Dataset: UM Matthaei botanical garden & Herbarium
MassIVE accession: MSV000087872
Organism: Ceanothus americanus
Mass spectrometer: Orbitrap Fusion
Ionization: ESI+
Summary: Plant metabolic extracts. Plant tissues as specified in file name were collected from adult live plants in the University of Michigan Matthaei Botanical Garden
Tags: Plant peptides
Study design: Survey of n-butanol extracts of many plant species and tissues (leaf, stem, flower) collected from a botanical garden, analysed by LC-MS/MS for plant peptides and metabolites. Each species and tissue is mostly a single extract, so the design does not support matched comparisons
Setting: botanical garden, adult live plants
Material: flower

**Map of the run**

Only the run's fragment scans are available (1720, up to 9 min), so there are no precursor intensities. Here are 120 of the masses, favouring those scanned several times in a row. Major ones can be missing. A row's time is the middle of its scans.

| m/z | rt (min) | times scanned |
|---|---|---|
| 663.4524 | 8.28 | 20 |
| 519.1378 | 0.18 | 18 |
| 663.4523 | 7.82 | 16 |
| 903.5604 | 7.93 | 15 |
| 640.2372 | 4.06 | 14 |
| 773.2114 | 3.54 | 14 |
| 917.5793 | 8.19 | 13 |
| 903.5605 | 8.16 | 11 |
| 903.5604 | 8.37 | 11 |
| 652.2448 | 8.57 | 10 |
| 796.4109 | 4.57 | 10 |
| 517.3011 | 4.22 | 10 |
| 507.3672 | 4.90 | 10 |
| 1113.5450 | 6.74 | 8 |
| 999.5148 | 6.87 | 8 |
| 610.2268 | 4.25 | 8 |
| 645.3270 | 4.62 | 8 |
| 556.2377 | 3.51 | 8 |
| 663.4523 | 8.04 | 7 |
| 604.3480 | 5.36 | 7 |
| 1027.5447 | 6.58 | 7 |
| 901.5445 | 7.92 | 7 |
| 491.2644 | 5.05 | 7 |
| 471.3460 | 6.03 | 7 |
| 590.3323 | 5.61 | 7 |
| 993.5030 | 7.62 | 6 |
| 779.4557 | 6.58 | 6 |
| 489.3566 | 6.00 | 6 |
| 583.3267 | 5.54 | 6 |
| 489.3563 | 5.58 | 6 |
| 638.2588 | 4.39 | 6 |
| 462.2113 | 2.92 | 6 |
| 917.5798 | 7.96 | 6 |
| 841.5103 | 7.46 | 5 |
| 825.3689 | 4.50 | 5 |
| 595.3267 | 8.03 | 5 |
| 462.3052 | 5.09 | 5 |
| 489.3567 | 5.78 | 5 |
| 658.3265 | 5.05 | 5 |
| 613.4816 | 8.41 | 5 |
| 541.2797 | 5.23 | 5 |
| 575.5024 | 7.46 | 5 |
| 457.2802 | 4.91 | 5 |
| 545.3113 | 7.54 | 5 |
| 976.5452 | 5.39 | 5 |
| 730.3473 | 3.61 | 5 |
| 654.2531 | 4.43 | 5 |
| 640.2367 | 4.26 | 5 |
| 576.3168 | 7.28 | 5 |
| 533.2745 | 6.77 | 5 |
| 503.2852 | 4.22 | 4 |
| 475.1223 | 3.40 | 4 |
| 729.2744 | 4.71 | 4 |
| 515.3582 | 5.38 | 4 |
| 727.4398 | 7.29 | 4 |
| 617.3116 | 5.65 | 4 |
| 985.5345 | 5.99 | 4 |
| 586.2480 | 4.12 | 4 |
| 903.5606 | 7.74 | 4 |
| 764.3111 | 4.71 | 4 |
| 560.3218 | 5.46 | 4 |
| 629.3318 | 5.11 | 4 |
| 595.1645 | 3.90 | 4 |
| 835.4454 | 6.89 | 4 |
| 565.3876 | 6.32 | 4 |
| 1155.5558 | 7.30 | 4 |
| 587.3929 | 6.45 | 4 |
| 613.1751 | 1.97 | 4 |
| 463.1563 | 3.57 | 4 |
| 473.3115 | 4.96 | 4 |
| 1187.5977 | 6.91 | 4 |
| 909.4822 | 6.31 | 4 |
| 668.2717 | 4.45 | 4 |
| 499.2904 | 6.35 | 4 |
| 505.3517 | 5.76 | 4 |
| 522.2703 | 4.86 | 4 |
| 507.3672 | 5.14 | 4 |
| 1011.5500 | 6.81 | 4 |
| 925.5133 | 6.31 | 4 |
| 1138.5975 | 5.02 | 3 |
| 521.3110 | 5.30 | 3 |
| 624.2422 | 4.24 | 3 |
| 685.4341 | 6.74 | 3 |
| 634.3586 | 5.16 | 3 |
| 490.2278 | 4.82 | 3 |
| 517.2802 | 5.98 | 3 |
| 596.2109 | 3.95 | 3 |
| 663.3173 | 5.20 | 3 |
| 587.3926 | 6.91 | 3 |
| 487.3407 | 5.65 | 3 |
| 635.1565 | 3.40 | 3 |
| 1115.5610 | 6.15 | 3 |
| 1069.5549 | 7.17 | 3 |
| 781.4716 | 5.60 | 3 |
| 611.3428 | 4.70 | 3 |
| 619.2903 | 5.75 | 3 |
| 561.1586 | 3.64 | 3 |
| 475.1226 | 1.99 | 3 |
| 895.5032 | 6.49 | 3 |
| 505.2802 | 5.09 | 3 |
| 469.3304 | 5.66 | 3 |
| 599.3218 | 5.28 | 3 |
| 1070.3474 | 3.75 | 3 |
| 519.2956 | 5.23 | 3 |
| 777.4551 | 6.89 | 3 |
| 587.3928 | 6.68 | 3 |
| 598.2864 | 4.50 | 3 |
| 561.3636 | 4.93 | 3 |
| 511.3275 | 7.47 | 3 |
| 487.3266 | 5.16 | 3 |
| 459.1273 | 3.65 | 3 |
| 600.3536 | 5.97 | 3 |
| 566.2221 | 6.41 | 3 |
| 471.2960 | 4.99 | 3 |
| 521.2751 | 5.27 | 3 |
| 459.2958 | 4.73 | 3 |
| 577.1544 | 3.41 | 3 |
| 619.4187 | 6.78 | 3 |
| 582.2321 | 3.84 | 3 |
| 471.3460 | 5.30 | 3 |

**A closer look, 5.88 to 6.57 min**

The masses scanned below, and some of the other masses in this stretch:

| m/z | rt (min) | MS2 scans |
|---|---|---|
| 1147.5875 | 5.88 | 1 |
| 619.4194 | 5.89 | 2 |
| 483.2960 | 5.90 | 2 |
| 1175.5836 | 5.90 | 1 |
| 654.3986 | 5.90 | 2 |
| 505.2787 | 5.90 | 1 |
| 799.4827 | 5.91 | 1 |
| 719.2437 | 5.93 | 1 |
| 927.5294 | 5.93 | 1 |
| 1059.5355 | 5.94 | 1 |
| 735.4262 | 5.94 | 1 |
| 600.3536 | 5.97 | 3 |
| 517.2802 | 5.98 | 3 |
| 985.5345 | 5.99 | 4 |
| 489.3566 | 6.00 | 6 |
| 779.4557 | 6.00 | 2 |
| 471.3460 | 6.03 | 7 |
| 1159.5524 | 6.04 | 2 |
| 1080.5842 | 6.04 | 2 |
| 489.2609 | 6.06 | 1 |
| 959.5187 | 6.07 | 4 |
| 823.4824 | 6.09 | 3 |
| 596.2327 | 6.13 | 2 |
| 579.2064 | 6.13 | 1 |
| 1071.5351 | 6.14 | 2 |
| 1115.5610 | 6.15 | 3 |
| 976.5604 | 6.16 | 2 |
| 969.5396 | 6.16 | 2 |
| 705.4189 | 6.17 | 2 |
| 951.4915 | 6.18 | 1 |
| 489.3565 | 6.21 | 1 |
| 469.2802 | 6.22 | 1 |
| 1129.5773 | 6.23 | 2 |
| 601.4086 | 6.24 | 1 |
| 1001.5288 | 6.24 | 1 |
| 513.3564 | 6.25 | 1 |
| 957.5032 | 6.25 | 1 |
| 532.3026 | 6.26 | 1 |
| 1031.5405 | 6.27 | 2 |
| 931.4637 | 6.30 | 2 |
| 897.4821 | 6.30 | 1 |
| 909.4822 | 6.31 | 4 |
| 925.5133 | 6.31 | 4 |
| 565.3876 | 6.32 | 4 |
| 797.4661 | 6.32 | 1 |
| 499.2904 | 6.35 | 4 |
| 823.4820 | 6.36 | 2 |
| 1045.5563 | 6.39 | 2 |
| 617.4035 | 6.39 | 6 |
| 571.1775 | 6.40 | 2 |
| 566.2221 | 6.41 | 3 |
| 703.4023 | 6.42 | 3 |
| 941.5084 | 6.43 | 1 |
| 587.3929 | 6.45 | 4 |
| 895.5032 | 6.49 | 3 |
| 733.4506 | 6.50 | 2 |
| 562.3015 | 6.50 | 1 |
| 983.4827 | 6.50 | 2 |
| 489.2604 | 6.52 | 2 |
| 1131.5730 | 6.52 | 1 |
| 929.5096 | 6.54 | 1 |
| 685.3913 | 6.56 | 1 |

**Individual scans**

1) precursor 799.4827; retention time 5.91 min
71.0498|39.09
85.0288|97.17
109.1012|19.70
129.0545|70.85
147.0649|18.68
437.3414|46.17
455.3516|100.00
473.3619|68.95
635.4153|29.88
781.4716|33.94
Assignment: Ion C42H71O14+, likely [M+H]+ of C42H70O14; structure open.
Peak assignments:
  71.0498 C4H7O+
  85.0288 C4H5O2+
  109.1012 C8H13+
  129.0545 C6H9O3+
  147.0649 C6H11O4+
  437.3414 C30H45O2+
  455.3516 C30H47O3+
  473.3619 C30H49O4+
  635.4153 C36H59O9+
  781.4716 C42H69O13+ loss of H2O

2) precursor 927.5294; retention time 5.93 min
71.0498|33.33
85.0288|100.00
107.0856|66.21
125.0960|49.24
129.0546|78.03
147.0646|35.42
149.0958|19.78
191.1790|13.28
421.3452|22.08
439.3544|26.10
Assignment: Ion C48H79O17+, likely [M+H]+ of C48H78O17; structure open.
Chance of each structure for C48H78O17 [M+H]+:
  CC1OC(OC2C(CO)OC(OCC3OC(OC4CCC5(C)C(CCC6(C)C5CC=C5C7CC(C)(C)CCC7(C(=O)O)CCC56C)C4(C)C)C(O)C(O)C3O)C(O)C2O)C(O)C(O)C1O 0.10
  CC1OC(OC2C(OC3C(OC4CCC5(C)C(CCC6(C)C5CC=C5C7CC(C)(C)CCC7(C(=O)O)CCC56C)C4(C)C)OC(CO)C(O)C3O)OC(CO)C(O)C2O)C(O)C(O)C1O 0.07
  CC1OC(OC2C(O)C(CO)OC(OC3C(OC4CCC5(C)C(CCC6(C)C5CC=C5C7CC(C)(C)CCC7(C(=O)O)CCC56C)C4(C)C)OC(CO)C(O)C3O)C2O)C(O)C(O)C1O 0.04
  something else 0.79
Peak assignments:
  71.0498 C4H7O+
  85.0288 C4H5O2+
  107.0856 C8H11+
  125.0960 C8H13O+
  129.0546 C6H9O3+
  147.0646 C6H11O4+
  149.0958 C10H13O+
  191.1790 C14H23+
  421.3452 C30H45O+

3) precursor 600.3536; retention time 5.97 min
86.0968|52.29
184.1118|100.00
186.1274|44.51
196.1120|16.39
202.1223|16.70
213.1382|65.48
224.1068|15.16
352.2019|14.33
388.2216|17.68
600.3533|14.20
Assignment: Ion C35H46N5O4+, likely [M+H]+ of C35H45N5O4; structure open.
Peak assignments:
  86.0968 C5H12N+
  184.1118 C13H14N+
  186.1274 C13H16N+
  196.1120 C14H14N+
  202.1223 C13H16NO+
  213.1382 C14H17N2+
  224.1068 C15H14NO+
  352.2019 C21H26N3O2+
  388.2216 C21H30N3O4+
  600.3533 precursor

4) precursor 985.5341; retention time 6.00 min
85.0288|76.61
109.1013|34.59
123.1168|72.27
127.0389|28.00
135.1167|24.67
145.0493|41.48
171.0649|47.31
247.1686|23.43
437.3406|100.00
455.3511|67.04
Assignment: Best ion formula, uncertain: C50H81O19+.
Peak assignments:
  85.0288 C4H5O2+
  109.1013 C8H13+
  123.1168 C9H15+
  127.0389 C6H7O3+
  135.1167 C10H15+
  145.0493 C6H9O4+
  171.0649 C8H11O4+
  247.1686 C16H23O2+
  437.3406 C30H45O2+
  455.3511 C30H47O3+

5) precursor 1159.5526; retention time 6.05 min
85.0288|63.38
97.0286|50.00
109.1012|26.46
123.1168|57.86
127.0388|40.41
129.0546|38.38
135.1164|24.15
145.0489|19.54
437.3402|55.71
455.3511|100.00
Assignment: Best ion formula, uncertain: C54H88NaO25+. Another ion of the same compound would help confirm this.
Peak assignments:
  85.0288 C4H5O2+
  97.0286 C5H5O2+
  109.1012 C8H13+
  123.1168 C9H15+
  127.0388 C6H7O3+
  129.0546 C6H9O3+
  135.1164 C10H15+
  145.0489 C6H9O4+

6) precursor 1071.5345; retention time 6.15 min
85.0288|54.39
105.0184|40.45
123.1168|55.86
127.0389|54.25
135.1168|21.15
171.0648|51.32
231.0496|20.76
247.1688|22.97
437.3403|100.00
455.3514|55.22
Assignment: Best ion formula, uncertain: C53H83O22+.
Peak assignments:
  85.0288 C4H5O2+
  105.0184 C3H5O4+
  123.1168 C9H15+
  127.0389 C6H7O3+
  135.1168 C10H15+
  171.0648 C8H11O4+
  231.0496 C9H11O7+
  247.1688 C16H23O2+
  437.3403 C30H45O2+
  455.3514 C30H47O3+

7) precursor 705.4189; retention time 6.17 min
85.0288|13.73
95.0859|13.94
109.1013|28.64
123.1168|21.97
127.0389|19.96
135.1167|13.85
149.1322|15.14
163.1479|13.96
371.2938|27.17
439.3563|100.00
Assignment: Ion C39H61O11+, likely [M+H]+ of C39H60O11; structure open.
Peak assignments:
  85.0288 C4H5O2+
  95.0859 C7H11+
  109.1013 C8H13+
  123.1168 C9H15+
  127.0389 C6H7O3+
  135.1167 C10H15+
  149.1322 C11H17+
  163.1479 C12H19+
  371.2938 C25H39O2+
  439.3563 C30H47O2+

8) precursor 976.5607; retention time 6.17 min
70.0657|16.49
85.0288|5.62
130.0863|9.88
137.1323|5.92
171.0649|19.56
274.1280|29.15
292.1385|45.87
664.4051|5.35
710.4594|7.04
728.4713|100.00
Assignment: Low-mass fragments fit 137.1323 C10H17+, 130.0863 C6H12NO2+, 85.0288 C4H5O2+, 70.0657 C4H8N+.

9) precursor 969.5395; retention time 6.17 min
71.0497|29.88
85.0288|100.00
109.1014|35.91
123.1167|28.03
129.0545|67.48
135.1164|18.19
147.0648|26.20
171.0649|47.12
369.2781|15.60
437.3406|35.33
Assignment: Ion C50H81O18+, likely [M+H]+ of C50H80O18; structure open. Likely class: Prenol lipids.
Peak assignments:
  71.0497 C4H7O+
  85.0288 C4H5O2+
  109.1014 C8H13+
  123.1167 C9H15+
  129.0545 C6H9O3+
  135.1164 C10H15+
  147.0648 C6H11O4+
  171.0649 C8H11O4+
  369.2781 C25H37O2+
  437.3406 C30H45O2+

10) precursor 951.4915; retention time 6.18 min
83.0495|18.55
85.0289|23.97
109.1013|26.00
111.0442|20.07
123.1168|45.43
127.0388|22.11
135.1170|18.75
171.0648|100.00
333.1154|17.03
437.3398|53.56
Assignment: Best ion formula, uncertain: C47H76NaO18+. A better scan would help confirm this.
Peak assignments:
  83.0495 C5H7O+
  85.0289 C4H5O2+
  109.1013 C8H13+
  111.0442 C6H7O2+
  123.1168 C9H15+
  127.0388 C6H7O3+
  135.1170 C10H15+
  171.0648 C8H11O4+
  333.1154 C12H22NaO9+

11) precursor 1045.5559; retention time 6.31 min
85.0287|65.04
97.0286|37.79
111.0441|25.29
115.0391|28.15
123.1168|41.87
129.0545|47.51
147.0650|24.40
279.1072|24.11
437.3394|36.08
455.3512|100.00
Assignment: C52H84O21, seen as [M+H]+. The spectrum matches Jujuboside B, C1(O)C(O)COC(OC2C(OC3C(O)COC(OC4CCC5(C)C(CCC6(C)C5CCC5C7C(C)(O)CC(C=C(C)C)OC78CC56CO8)C4(C)C)C3OC3OC(C)C(O)C(O)C3O)OC(CO)C(O)C2O)C1O (MSI level 2). Regioisomers cannot be ruled out by MS2.
Peak assignments:
  85.0287 C4H5O2+
  97.0286 C5H5O2+
  111.0441 C6H7O2+
  115.0391 C5H7O3+
  123.1168 C9H15+
  129.0545 C6H9O3+
  147.0650 C6H11O4+
  279.1072 C11H19O8+
  437.3394 C30H45O2+
  455.3512 C30H47O3+

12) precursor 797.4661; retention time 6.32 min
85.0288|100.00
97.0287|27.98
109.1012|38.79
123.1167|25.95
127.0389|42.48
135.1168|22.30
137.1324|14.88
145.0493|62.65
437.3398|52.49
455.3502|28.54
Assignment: Ion C42H69O14+, likely [M+H]+ of C42H68O14; structure open.
Peak assignments:
  85.0288 C4H5O2+
  97.0287 C5H5O2+
  109.1012 C8H13+
  123.1167 C9H15+
  127.0389 C6H7O3+
  135.1168 C10H15+
  137.1324 C10H17+
  145.0493 C6H9O4+
  437.3398 C30H45O2+
  455.3502 C30H47O3+

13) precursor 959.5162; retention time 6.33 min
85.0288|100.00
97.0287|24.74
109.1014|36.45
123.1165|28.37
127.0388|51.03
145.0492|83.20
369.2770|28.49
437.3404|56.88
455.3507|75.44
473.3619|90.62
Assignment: Ion C48H79O19+, likely [M+H]+ of C48H78O19; structure open.
Peak assignments:
  85.0288 C4H5O2+
  97.0287 C5H5O2+
  109.1014 C8H13+
  123.1165 C9H15+
  127.0388 C6H7O3+
  145.0492 C6H9O4+
  369.2770 C25H37O2+
  437.3404 C30H45O2+
  455.3507 C30H47O3+
  473.3619 C30H49O4+

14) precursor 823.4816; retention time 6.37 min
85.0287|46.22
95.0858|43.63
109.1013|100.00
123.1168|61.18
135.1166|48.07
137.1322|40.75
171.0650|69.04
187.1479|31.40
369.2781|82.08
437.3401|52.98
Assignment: Best ion formula, uncertain: C44H71O14+.
Peak assignments:
  85.0287 C4H5O2+
  95.0858 C7H11+
  109.1013 C8H13+
  123.1168 C9H15+
  135.1166 C10H15+
  137.1322 C10H17+
  171.0650 C8H11O4+
  187.1479 C14H19+
  369.2781 C25H37O2+
  437.3401 C30H45O2+

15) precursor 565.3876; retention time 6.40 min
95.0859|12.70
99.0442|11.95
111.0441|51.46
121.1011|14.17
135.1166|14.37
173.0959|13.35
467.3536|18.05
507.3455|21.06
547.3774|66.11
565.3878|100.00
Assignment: Composition C36H53O5+; not identified further.
Peak assignments:
  95.0859 C7H11+
  99.0442 C5H7O2+
  111.0441 C6H7O2+
  121.1011 C9H13+
  135.1166 C10H15+
  173.0959 C12H13O+
  467.3536 C31H47O3+ loss of C5H6O2
  507.3455 C33H47O4+ loss of C3H6O
  547.3774 C36H51O4+ loss of H2O
  565.3878 precursor

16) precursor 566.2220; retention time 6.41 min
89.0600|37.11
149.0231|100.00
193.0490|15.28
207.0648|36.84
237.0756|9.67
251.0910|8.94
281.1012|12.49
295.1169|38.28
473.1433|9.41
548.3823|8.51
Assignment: Ion C27H36NO12+, likely [M+NH4]+ of C27H32O12; structure open.
Peak assignments:
  89.0600 C4H9O2+
  149.0231 C8H5O3+
  193.0490 C10H9O4+
  207.0648 C11H11O4+
  237.0756 C12H13O5+
  251.0910 C13H15O5+
  281.1012 C14H17O6+
  295.1169 C15H19O6+
  473.1433 C24H25O10+

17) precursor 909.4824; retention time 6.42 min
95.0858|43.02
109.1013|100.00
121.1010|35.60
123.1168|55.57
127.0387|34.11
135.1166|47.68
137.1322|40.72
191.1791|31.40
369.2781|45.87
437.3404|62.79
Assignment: Low-mass fragments fit 137.1322 C10H17+, 135.1166 C10H15+, 123.1168 C9H15+, 121.1010 C9H13+, 109.1013 C8H13+, 95.0858 C7H11+.

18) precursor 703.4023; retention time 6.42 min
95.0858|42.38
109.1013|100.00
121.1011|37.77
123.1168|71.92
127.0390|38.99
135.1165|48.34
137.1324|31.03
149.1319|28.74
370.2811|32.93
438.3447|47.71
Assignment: Low-mass fragments fit 149.1319 C11H17+, 137.1324 C10H17+, 135.1165 C10H15+, 127.0390 C6H7O3+, 123.1168 C9H15+, 121.1011 C9H13+, 109.1013 C8H13+, 95.0858 C7H11+.

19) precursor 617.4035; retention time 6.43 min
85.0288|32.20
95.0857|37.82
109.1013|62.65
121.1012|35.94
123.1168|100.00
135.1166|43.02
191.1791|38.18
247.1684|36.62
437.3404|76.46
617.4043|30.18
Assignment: Ion C36H57O8+, likely [M+H]+ of C36H56O8; structure open.
Chance of each structure for C36H56O8 [M+H]+:
  CC(C)=CC1C=C(C2CCC3(C)C2CCC2C4(C)CCC(OC5OC(CO)C(O)C(O)C5O)C(C)(C)C4CCC23C)C(=O)O1 0.10
  something else 0.90
Peak assignments:
  85.0288 C4H5O2+
  95.0857 C7H11+
  109.1013 C8H13+
  121.1012 C9H13+
  123.1168 C9H15+
  135.1166 C10H15+
  191.1791 C14H23+
  247.1684 C16H23O2+
  437.3404 C30H45O2+
  617.4043 precursor

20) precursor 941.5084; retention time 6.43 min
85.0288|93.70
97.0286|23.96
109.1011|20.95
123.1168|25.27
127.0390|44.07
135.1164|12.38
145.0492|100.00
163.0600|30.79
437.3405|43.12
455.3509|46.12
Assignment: Ion C48H77O18+, likely [M+H]+ of C48H76O18; structure open.
Peak assignments:
  85.0288 C4H5O2+
  97.0286 C5H5O2+
  109.1011 C8H13+
  123.1168 C9H15+
  127.0390 C6H7O3+
  135.1164 C10H15+
  145.0492 C6H9O4+
  163.0600 C6H11O5+
  437.3405 C30H45O2+
  455.3509 C30H47O3+

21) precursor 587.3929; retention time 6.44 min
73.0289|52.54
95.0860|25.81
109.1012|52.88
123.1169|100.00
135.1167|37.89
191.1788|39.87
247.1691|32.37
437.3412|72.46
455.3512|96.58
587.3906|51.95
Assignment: Composition C35H55O7+; not identified further.
Chance of each structure for C35H54O7 [M+H]+:
  18-Dehydroursolic acid 3-arabinoside, CC1=C2C3=CCC4C5(C)CCC(OC6OCC(O)C(O)C6O)C(C)(C)C5CCC4(C)C3(C)CCC2(C(=O)O)CCC1C 0.07
  CC1C2C3=CCC4C5(C)CCC(OC6OCC(O)C(O)C6O)C(C)(C)C5CCC4(C)C3(C)CCC23CCC1(C)OC3=O 0.04
  something else 0.89
Peak assignments:
  73.0289 C3H5O2+
  95.0860 C7H11+
  109.1012 C8H13+
  123.1169 C9H15+
  135.1167 C10H15+
  191.1788 C14H23+
  247.1691 C16H23O2+
  437.3412 C30H45O2+
  455.3512 C30H47O3+
  587.3906 precursor

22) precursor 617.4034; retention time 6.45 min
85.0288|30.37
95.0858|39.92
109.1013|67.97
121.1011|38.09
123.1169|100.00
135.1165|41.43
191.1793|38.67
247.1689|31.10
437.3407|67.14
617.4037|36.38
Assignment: Ion C36H57O8+, likely [M+H]+ of C36H56O8; structure open.
Chance of each structure for C36H56O8 [M+H]+:
  CC(C)=CC1C=C(C2CCC3(C)C2CCC2C4(C)CCC(OC5OC(CO)C(O)C(O)C5O)C(C)(C)C4CCC23C)C(=O)O1 0.10
  something else 0.90
Peak assignments:
  85.0288 C4H5O2+
  95.0858 C7H11+
  109.1013 C8H13+
  121.1011 C9H13+
  123.1169 C9H15+
  135.1165 C10H15+
  191.1793 C14H23+
  247.1689 C16H23O2+
  437.3407 C30H45O2+
  617.4037 precursor

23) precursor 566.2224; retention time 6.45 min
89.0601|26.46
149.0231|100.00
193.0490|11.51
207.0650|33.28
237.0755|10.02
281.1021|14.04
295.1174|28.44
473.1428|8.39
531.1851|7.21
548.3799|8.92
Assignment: Ion C27H36NO12+, likely [M+NH4]+ of C27H32O12; structure open.
Peak assignments:
  89.0601 C4H9O2+
  149.0231 C8H5O3+
  193.0490 C10H9O4+
  207.0650 C11H11O4+
  237.0755 C12H13O5+
  281.1021 C14H17O6+
  295.1174 C15H19O6+
  473.1428 C24H25O10+
  531.1851 C27H31O11+ loss of H2O + NH3

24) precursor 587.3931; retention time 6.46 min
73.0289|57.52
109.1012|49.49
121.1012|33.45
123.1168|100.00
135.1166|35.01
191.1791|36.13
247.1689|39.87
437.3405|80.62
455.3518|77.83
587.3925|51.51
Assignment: Composition C35H55O7+; not identified further.
Peak assignments:
  73.0289 C3H5O2+
  109.1012 C8H13+
  121.1012 C9H13+
  123.1168 C9H15+
  135.1166 C10H15+
  191.1791 C14H23+
  247.1689 C16H23O2+
  437.3405 C30H45O2+
  455.3518 C30H47O3+
  587.3925 precursor

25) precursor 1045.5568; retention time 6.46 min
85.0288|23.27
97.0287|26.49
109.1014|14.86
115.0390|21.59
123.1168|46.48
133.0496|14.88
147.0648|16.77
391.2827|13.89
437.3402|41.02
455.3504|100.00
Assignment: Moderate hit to Jujuboside B, CC(C)=CC1CC(C)(O)C2C3CCC4C5(C)CCC(OC6OCC(O)C(OC7OC(CO)C(O)C(O)C7OC7OCC(O)C(O)C7O)C6OC6OC(C)C(O)C(O)C6O)C(C)(C)C5CCC4(C)C34COC2(C4)O1; C52H84O21 as [M+H]+. The formula is firmer than the structure.
Peak assignments:
  85.0288 C4H5O2+
  97.0287 C5H5O2+
  109.1014 C8H13+
  115.0390 C5H7O3+
  123.1168 C9H15+
  133.0496 C5H9O4+
  147.0648 C6H11O4+
  391.2827 C24H39O4+
  437.3402 C30H45O2+
  455.3504 C30H47O3+

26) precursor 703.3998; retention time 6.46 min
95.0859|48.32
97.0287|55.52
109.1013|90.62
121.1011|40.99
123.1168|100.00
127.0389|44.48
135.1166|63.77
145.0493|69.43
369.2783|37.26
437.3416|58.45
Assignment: Candidate ion formulas, none certain: C46H55O6+, score 0.35. Low-mass fragments fit 135.1166 C10H15+, 127.0389 C6H7O3+, 123.1168 C9H15+, 121.1011 C9H13+, 109.1013 C8H13+, 97.0287 C5H5O2+, 95.0859 C7H11+.

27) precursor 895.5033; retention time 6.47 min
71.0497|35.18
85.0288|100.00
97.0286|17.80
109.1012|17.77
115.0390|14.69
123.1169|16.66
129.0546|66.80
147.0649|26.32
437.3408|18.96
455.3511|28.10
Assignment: Best ion formula, uncertain: C47H75O16+.
Peak assignments:
  71.0497 C4H7O+
  85.0288 C4H5O2+
  97.0286 C5H5O2+
  109.1012 C8H13+
  115.0390 C5H7O3+
  123.1169 C9H15+
  129.0546 C6H9O3+
  147.0649 C6H11O4+
  437.3408 C30H45O2+
  455.3511 C30H47O3+

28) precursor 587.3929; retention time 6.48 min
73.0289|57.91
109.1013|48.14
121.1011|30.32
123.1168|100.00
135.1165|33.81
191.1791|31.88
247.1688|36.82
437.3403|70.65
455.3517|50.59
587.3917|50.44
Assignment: Composition C35H55O7+; not identified further.
Chance of each structure for C35H54O7 [M+H]+:
  18-Dehydroursolic acid 3-arabinoside, CC1=C2C3=CCC4C5(C)CCC(OC6OCC(O)C(O)C6O)C(C)(C)C5CCC4(C)C3(C)CCC2(C(=O)O)CCC1C 0.07
  CC1C2C3=CCC4C5(C)CCC(OC6OCC(O)C(O)C6O)C(C)(C)C5CCC4(C)C3(C)CCC23CCC1(C)OC3=O 0.04
  something else 0.89
Peak assignments:
  73.0289 C3H5O2+
  109.1013 C8H13+
  121.1011 C9H13+
  123.1168 C9H15+
  135.1165 C10H15+
  191.1791 C14H23+
  247.1688 C16H23O2+
  437.3403 C30H45O2+
  455.3517 C30H47O3+
  587.3917 precursor

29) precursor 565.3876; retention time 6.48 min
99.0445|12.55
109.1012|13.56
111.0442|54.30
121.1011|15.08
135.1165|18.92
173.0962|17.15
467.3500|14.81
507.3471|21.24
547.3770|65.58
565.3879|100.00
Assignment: Composition C36H53O5+; not identified further.
Peak assignments:
  99.0445 C5H7O2+
  109.1012 C8H13+
  111.0442 C6H7O2+
  121.1011 C9H13+
  135.1165 C10H15+
  173.0962 C12H13O+
  467.3500 C31H47O3+ loss of C5H6O2
  507.3471 C33H47O4+ loss of C3H6O
  547.3770 C36H51O4+ loss of H2O
  565.3879 precursor

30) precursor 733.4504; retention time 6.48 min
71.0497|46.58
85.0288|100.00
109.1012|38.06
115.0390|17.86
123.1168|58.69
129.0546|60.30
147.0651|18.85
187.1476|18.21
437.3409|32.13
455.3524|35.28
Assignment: Ion C41H65O11+, likely [M+H]+ of C41H64O11; structure open. Likely class: Prenol lipids.
Peak assignments:
  71.0497 C4H7O+
  85.0288 C4H5O2+
  109.1012 C8H13+
  115.0390 C5H7O3+
  123.1168 C9H15+
  129.0546 C6H9O3+
  147.0651 C6H11O4+
  187.1476 C14H19+
  437.3409 C30H45O2+
  455.3524 C30H47O3+

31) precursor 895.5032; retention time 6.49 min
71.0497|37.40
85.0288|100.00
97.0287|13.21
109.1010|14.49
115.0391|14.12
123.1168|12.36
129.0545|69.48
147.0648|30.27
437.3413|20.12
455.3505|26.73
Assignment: Best ion formula, uncertain: C47H75O16+.
Peak assignments:
  71.0497 C4H7O+
  85.0288 C4H5O2+
  97.0287 C5H5O2+
  109.1010 C8H13+
  115.0391 C5H7O3+
  123.1168 C9H15+
  129.0545 C6H9O3+
  147.0648 C6H11O4+
  437.3413 C30H45O2+
  455.3505 C30H47O3+

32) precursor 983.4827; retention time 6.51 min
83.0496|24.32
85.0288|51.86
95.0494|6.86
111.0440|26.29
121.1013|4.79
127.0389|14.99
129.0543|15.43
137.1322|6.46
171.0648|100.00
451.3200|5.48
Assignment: Best ion formula, uncertain: C47H76NaO20+. Another ion of the same compound would help confirm this.
Peak assignments:
  83.0496 C5H7O+
  85.0288 C4H5O2+
  95.0494 C6H7O+
  111.0440 C6H7O2+
  121.1013 C9H13+
  127.0389 C6H7O3+
  129.0543 C6H9O3+
  137.1322 C10H17+
  171.0648 C8H11O4+

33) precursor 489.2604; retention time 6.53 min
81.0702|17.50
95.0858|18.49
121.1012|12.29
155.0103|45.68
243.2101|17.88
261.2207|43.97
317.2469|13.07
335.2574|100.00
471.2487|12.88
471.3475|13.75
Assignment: Best ion formula, uncertain: C24H42O8P+. Likely class: Glycerophospholipids.
Peak assignments:
  81.0702 C6H9+
  95.0858 C7H11+
  121.1012 C9H13+
  155.0103 C3H8O5P+
  243.2101 C18H27+
  261.2207 C18H29O+
  317.2469 C21H33O2+
  335.2574 C21H35O3+
  471.2487 C24H40O7P+ loss of H2O

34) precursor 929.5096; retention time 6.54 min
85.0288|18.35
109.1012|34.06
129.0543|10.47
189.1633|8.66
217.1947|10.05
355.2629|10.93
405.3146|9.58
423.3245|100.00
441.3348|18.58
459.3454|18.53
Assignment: Composition C47H77O18+; not identified further.
Peak assignments:
  85.0288 C4H5O2+
  109.1012 C8H13+
  129.0543 C6H9O3+
  189.1633 C14H21+
  217.1947 C16H25+
  355.2629 C24H35O2+
  405.3146 C29H41O+
  423.3245 C29H43O2+
  441.3348 C29H45O3+
  459.3454 C29H47O4+

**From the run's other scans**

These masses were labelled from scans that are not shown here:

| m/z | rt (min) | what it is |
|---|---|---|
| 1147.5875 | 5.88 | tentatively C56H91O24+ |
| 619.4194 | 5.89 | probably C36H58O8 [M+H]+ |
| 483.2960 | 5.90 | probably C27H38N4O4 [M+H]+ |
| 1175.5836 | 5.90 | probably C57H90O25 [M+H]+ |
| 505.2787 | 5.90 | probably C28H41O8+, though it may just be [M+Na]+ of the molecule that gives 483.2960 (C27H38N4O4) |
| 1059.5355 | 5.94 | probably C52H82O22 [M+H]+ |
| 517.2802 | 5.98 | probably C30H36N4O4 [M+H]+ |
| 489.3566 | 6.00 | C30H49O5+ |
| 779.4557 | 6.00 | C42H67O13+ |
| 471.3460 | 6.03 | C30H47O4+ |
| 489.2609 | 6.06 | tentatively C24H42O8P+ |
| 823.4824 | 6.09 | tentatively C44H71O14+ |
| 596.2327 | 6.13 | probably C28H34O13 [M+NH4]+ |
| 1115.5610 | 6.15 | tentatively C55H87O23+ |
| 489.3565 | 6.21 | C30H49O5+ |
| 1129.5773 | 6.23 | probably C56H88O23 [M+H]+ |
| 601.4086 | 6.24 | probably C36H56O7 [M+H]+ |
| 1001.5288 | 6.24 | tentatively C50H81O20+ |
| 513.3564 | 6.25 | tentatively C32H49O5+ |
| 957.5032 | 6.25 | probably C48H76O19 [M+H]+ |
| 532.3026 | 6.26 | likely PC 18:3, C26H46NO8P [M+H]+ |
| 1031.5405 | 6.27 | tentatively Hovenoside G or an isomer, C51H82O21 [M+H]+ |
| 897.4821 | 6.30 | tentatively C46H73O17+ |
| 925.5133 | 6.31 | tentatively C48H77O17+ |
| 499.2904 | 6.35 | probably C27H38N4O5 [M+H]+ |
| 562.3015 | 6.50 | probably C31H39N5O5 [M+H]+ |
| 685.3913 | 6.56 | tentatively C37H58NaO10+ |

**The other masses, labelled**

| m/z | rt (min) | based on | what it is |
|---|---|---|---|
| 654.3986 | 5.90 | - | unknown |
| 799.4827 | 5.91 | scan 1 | probably C42H70O14 [M+H]+ |
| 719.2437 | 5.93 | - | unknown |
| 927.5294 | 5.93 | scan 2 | probably C48H78O17 [M+H]+ |
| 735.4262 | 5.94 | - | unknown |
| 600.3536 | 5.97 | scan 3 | probably C35H45N5O4 [M+H]+ |
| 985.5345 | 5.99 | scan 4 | tentatively C50H81O19+ |
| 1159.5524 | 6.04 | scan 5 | tentatively C54H88NaO25+ |
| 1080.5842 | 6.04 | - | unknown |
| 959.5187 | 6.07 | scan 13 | probably C48H78O19 [M+H]+ |
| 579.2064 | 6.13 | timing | probably [M+H]+ of the molecule that gives 596.2327 (C28H34O13) |
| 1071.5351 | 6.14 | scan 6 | tentatively C53H83O22+ |
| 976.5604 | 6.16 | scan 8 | unknown |
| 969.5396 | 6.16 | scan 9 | probably C50H80O18 [M+H]+ |
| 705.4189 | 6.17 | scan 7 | probably C39H60O11 [M+H]+ |
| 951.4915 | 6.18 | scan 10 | tentatively C47H76NaO18+ |
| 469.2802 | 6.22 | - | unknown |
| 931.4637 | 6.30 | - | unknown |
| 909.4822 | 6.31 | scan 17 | unknown |
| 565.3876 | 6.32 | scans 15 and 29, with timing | probably [M+H-2H2O]+ of the molecule that gives 601.4086 (C36H56O7) |
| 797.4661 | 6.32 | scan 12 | probably C42H68O14 [M+H]+ |
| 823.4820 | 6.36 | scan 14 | tentatively C44H71O14+ |
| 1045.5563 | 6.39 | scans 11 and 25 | putatively Jujuboside B or an isomer, C52H84O21 [M+H]+ |
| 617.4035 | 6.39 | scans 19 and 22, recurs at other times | probably C36H56O8 [M+H]+ (perhaps background, or a peak's tail) |
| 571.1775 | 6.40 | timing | probably [M+Na]+ of the molecule that gives 566.2221 (C27H32O12) |
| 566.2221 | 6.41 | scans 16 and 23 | probably C27H32O12 [M+NH4]+ |
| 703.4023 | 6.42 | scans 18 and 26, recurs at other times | unknown (perhaps background, or a peak's tail) |
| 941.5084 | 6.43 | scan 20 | probably C48H76O18 [M+H]+ |
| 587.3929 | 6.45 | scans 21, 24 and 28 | C35H55O7+ |
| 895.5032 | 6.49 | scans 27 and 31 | tentatively C47H75O16+ |
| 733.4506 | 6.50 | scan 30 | probably C41H64O11 [M+H]+ |
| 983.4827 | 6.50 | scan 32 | tentatively C47H76NaO20+ |
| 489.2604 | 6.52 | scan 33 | tentatively C24H42O8P+ |
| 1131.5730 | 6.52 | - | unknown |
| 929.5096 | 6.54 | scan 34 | C47H77O18+ |

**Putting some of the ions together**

- At 6.13 min, 2 masses probably come from one molecule, C28H34O13: 596.2327 [M+NH4]+ and 579.2064 [M+H]+.
- At 6.24 min, 2 masses probably come from one molecule, C36H56O7: 601.4086 [M+H]+ and 565.3876 [M+H-2H2O]+.
- At 6.41 min, 2 masses probably come from one molecule, C27H32O12: 566.2221 [M+NH4]+ and 571.1775 [M+Na]+.